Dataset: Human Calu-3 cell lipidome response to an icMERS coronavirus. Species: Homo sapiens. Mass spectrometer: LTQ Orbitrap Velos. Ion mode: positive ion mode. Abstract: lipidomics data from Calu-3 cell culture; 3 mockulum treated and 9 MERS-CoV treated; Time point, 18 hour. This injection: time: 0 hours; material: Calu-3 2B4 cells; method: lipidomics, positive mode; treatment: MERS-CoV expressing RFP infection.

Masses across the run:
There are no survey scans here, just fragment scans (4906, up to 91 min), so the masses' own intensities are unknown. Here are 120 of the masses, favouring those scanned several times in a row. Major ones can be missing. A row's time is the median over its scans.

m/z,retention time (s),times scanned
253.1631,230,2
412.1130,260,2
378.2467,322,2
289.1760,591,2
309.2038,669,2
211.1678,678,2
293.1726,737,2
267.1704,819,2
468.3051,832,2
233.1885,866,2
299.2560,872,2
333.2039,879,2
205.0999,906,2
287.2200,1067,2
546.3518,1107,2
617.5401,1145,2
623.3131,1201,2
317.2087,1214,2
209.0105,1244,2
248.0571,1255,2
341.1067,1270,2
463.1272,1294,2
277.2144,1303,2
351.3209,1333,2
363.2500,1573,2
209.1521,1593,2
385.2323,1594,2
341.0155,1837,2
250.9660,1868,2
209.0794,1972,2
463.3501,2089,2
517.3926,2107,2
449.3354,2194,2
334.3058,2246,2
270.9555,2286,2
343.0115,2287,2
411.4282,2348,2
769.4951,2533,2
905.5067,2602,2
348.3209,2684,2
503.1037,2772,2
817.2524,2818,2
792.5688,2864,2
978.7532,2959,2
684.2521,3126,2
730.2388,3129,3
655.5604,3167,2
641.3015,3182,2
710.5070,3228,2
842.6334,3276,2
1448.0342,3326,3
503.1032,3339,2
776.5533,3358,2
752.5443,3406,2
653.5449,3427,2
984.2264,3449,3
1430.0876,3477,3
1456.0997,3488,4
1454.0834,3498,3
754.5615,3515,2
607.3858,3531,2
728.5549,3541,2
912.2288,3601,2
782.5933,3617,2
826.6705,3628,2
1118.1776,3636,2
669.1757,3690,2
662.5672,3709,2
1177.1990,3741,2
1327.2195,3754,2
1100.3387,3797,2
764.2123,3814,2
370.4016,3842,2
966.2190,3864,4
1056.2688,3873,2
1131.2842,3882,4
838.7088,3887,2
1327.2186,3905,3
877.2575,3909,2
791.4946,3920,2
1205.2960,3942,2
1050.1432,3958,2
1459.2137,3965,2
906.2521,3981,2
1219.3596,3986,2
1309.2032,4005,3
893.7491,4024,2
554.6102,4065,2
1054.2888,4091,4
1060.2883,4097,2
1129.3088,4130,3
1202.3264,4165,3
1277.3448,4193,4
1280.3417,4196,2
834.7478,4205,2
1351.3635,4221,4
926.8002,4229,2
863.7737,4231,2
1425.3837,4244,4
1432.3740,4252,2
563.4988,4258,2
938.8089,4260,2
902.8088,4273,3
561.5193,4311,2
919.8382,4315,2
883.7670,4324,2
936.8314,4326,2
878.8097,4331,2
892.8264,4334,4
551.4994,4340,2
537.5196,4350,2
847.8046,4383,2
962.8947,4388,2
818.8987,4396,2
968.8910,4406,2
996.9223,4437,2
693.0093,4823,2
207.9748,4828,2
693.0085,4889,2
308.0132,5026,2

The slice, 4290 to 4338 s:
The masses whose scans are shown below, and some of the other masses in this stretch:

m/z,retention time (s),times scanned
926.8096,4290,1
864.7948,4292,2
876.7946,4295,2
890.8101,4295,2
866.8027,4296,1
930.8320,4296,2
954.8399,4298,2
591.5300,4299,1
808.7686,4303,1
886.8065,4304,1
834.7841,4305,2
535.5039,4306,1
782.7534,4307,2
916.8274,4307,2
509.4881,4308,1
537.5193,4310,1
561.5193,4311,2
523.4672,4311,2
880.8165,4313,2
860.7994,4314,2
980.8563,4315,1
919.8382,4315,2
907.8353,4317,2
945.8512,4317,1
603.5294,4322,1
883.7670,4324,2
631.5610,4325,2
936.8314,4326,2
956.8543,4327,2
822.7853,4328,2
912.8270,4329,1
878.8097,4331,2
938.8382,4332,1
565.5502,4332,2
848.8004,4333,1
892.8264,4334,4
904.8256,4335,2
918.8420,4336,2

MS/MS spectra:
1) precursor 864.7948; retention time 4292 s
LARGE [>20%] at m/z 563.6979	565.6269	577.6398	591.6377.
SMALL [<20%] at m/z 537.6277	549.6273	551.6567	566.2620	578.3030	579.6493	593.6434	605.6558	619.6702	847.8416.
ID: Ion formula probably C54H106NO6+. A better scan would help confirm this.

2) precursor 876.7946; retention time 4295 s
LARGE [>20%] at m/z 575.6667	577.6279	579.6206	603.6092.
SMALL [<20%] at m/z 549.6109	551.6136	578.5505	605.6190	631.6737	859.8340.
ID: Ion formula probably C55H106NO6+. Estimated probability 0.64.
Peaks:
- m/z 577.6279 C40H81O+
- m/z 605.6190 C41H81O2+

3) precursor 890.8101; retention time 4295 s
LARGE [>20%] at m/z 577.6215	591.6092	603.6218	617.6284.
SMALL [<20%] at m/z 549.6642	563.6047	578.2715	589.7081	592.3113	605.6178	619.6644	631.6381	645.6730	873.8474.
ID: The ion is C56H108NO6+. A better scan would help confirm this.

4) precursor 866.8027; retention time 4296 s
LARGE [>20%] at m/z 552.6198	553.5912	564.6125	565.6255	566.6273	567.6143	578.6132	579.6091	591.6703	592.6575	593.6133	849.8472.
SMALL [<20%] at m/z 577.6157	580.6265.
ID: Ion formula probably C54H106NO6+. What was isolated is the M+2 isotope of that ion.

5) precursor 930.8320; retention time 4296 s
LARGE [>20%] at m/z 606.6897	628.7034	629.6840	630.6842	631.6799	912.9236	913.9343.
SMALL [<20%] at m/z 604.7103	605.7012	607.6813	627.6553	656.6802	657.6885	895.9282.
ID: Ion formula probably C59H110NO6+. What was isolated is the M+2 isotope of that ion.

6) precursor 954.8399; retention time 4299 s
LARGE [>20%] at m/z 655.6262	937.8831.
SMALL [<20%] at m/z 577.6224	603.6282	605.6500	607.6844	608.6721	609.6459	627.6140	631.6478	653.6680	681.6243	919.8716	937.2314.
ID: Ion formula probably C61H112NO6+.

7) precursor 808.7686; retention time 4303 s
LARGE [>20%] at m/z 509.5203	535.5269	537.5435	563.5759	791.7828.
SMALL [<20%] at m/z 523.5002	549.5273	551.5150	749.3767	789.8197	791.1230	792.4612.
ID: Ion formula probably C51H102NO5+. A better scan would help confirm this.

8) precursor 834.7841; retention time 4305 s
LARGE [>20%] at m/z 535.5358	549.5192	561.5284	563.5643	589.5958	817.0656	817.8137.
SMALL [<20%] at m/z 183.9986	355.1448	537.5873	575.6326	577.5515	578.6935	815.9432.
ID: Ion formula probably C53H104NO5+. A better scan would help confirm this.

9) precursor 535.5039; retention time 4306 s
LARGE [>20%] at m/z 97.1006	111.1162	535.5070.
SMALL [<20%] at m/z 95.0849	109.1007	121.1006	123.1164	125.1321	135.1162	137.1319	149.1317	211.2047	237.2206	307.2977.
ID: Ion formula probably C35H67O3+. Estimated probability 0.58.
Peaks:
- m/z 95.0849 C7H11+
- m/z 97.1006 C7H13+
- m/z 109.1007 C8H13+
- m/z 111.1162 C8H15+
- m/z 121.1006 C9H13+
- m/z 123.1164 C9H15+
- m/z 125.1321 C9H17+
- m/z 135.1162 C10H15+
- m/z 137.1319 C10H17+
- m/z 149.1317 C11H17+
- m/z 211.2047 C14H27O+
- m/z 237.2206 C16H29O+
- m/z 307.2977 C21H39O+
- m/z 535.5070 C35H67O3+ (precursor)

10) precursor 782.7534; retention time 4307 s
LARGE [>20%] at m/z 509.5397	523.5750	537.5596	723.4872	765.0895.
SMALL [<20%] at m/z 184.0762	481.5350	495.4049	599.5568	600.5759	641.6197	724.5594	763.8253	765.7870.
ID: Ion formula probably C49H100NO5+.

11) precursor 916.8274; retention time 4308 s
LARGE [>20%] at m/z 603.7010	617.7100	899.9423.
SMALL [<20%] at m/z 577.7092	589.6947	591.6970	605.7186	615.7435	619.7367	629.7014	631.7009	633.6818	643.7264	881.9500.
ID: Ion formula probably C58H110NO6+.

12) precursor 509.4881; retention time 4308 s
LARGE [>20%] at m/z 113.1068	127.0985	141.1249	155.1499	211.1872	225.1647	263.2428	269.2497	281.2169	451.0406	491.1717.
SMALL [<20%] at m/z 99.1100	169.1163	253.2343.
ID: Ion formula probably C33H65O3+. A better scan would help confirm this. Some main peaks are unassigned, so the spectrum may be mixed.

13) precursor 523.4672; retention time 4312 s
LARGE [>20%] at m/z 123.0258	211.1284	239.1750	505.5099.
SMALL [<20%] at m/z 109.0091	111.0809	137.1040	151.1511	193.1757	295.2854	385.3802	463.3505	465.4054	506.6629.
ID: The ion is C33H63O4+. A better scan would help confirm this.

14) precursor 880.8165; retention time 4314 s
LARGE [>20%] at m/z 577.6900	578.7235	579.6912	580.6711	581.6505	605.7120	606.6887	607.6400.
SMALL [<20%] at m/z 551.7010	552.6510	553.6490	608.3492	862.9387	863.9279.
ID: Ion formula probably C55H108NO6+. What was isolated is the M+2 isotope of that ion.

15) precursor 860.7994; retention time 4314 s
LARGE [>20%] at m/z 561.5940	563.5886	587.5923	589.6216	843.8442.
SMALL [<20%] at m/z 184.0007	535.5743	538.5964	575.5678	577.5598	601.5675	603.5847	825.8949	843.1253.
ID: Ion formula probably C55H106NO5+. A better scan would help confirm this.

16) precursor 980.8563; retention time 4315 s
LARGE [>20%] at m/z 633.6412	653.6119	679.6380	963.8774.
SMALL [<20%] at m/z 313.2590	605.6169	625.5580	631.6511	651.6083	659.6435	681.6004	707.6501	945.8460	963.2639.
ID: Ion formula probably C63H114NO6+.

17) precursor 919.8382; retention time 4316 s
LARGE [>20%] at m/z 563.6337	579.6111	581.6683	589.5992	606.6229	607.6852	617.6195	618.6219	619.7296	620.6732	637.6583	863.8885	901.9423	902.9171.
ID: Ion formula probably C57H111N2O6+. Another ion of the same compound would help confirm this.

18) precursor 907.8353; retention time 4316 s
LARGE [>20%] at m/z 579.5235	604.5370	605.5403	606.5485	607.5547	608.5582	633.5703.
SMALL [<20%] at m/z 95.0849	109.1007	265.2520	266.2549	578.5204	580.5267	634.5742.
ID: Small ions: 109.1007 C8H13+, 95.0849 C7H11+. No formula scored well. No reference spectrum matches.

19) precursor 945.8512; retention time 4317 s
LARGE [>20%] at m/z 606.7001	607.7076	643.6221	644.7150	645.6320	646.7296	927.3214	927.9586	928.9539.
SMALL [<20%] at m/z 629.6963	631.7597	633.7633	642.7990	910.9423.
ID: Ion formula probably C59H113N2O6+. Another ion of the same compound would help confirm this.

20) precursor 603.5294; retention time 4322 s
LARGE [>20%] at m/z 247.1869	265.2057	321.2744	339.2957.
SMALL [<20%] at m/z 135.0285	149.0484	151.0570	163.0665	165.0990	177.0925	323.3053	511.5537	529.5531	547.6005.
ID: The ion is C39H71O4+. A better scan would help confirm this. Some main peaks are unassigned, so the spectrum may be mixed.

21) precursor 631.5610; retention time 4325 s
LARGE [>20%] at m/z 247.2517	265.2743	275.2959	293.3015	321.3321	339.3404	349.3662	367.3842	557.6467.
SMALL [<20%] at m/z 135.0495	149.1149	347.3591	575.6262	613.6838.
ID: Ion formula probably C41H75O4+. A better scan would help confirm this.

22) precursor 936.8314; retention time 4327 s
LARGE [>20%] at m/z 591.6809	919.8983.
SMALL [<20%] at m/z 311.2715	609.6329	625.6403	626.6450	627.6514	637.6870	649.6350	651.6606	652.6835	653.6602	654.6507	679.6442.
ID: Ion formula probably C61H110NO5+. A better scan would help confirm this.

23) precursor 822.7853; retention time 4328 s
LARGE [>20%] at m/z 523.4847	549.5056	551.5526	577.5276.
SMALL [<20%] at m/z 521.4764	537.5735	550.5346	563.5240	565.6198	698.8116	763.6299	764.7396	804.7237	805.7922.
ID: Ion formula probably C52H104NO5+. A better scan would help confirm this. Some main peaks are unassigned, so the spectrum may be mixed.

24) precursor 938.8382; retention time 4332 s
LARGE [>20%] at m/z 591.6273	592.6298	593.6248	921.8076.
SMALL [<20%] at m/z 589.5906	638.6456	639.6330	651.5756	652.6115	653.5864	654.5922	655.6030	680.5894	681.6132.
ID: Ion formula probably C61H110NO5+. What was isolated is the M+2 isotope of that ion. Estimated probability 0.70.

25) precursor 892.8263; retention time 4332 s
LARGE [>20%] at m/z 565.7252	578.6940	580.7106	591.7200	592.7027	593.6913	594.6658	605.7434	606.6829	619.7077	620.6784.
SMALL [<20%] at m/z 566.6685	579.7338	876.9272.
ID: Ion formula probably C56H110NO6+. A better scan would help confirm this.

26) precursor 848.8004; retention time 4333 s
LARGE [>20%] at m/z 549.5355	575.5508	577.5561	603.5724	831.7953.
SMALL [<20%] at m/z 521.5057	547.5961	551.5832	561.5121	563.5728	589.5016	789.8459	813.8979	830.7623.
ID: Ion formula probably C54H106NO5+. A better scan would help confirm this.

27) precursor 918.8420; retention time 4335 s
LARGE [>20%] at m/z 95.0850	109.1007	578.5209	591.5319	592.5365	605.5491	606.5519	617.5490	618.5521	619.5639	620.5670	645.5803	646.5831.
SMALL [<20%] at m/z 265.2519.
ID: [M+NH4]+ of TG 55:2, C58H108O6 (rule-based lipid annotation).
Peaks:
- m/z 95.0850 C7H11+
- m/z 109.1007 C8H13+
- m/z 265.2519 C18H33O+
- m/z 591.5319 C38H71O4+
- m/z 605.5491 C39H73O4+
- m/z 617.5490 C40H73O4+
- m/z 619.5639 C40H75O4+
- m/z 645.5803 C42H77O4+

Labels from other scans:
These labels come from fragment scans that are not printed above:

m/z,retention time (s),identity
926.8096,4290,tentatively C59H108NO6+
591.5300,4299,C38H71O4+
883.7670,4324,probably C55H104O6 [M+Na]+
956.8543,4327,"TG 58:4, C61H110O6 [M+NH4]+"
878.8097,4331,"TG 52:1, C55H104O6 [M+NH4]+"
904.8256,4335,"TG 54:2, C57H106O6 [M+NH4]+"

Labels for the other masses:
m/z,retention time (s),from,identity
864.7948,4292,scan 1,tentatively C54H106NO6+
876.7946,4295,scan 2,tentatively C55H106NO6+
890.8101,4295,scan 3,probably C56H108NO6+
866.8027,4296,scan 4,perhaps an isotope peak of C54H106NO6+
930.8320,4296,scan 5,perhaps an isotope peak of C59H110NO6+
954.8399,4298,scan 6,tentatively C61H112NO6+
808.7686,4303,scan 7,tentatively C51H102NO5+
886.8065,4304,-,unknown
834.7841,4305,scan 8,tentatively C53H104NO5+
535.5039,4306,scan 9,tentatively C35H67O3+
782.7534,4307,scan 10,tentatively C49H100NO5+
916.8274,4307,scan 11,tentatively C58H110NO6+
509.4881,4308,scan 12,tentatively C33H65O3+ (the spectrum may be mixed)
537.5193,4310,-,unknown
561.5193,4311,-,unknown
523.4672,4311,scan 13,probably C33H63O4+
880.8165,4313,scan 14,perhaps an isotope peak of C55H108NO6+
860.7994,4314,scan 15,tentatively C55H106NO5+
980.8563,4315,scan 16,tentatively C63H114NO6+
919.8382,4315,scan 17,tentatively C57H111N2O6+
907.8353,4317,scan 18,unknown
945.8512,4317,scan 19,tentatively C59H113N2O6+
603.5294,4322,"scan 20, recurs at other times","probably C39H71O4+ (the spectrum may be mixed) (perhaps background, or a peak's tail)"
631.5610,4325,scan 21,tentatively C41H75O4+
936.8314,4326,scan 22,tentatively C61H110NO5+
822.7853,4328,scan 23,tentatively C52H104NO5+ (the spectrum may be mixed)
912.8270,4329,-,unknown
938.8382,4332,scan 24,perhaps an isotope peak of C61H110NO5+
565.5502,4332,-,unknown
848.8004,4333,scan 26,tentatively C54H106NO5+
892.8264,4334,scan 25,tentatively C56H110NO6+
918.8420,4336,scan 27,"TG 55:2, C58H108O6 [M+NH4]+"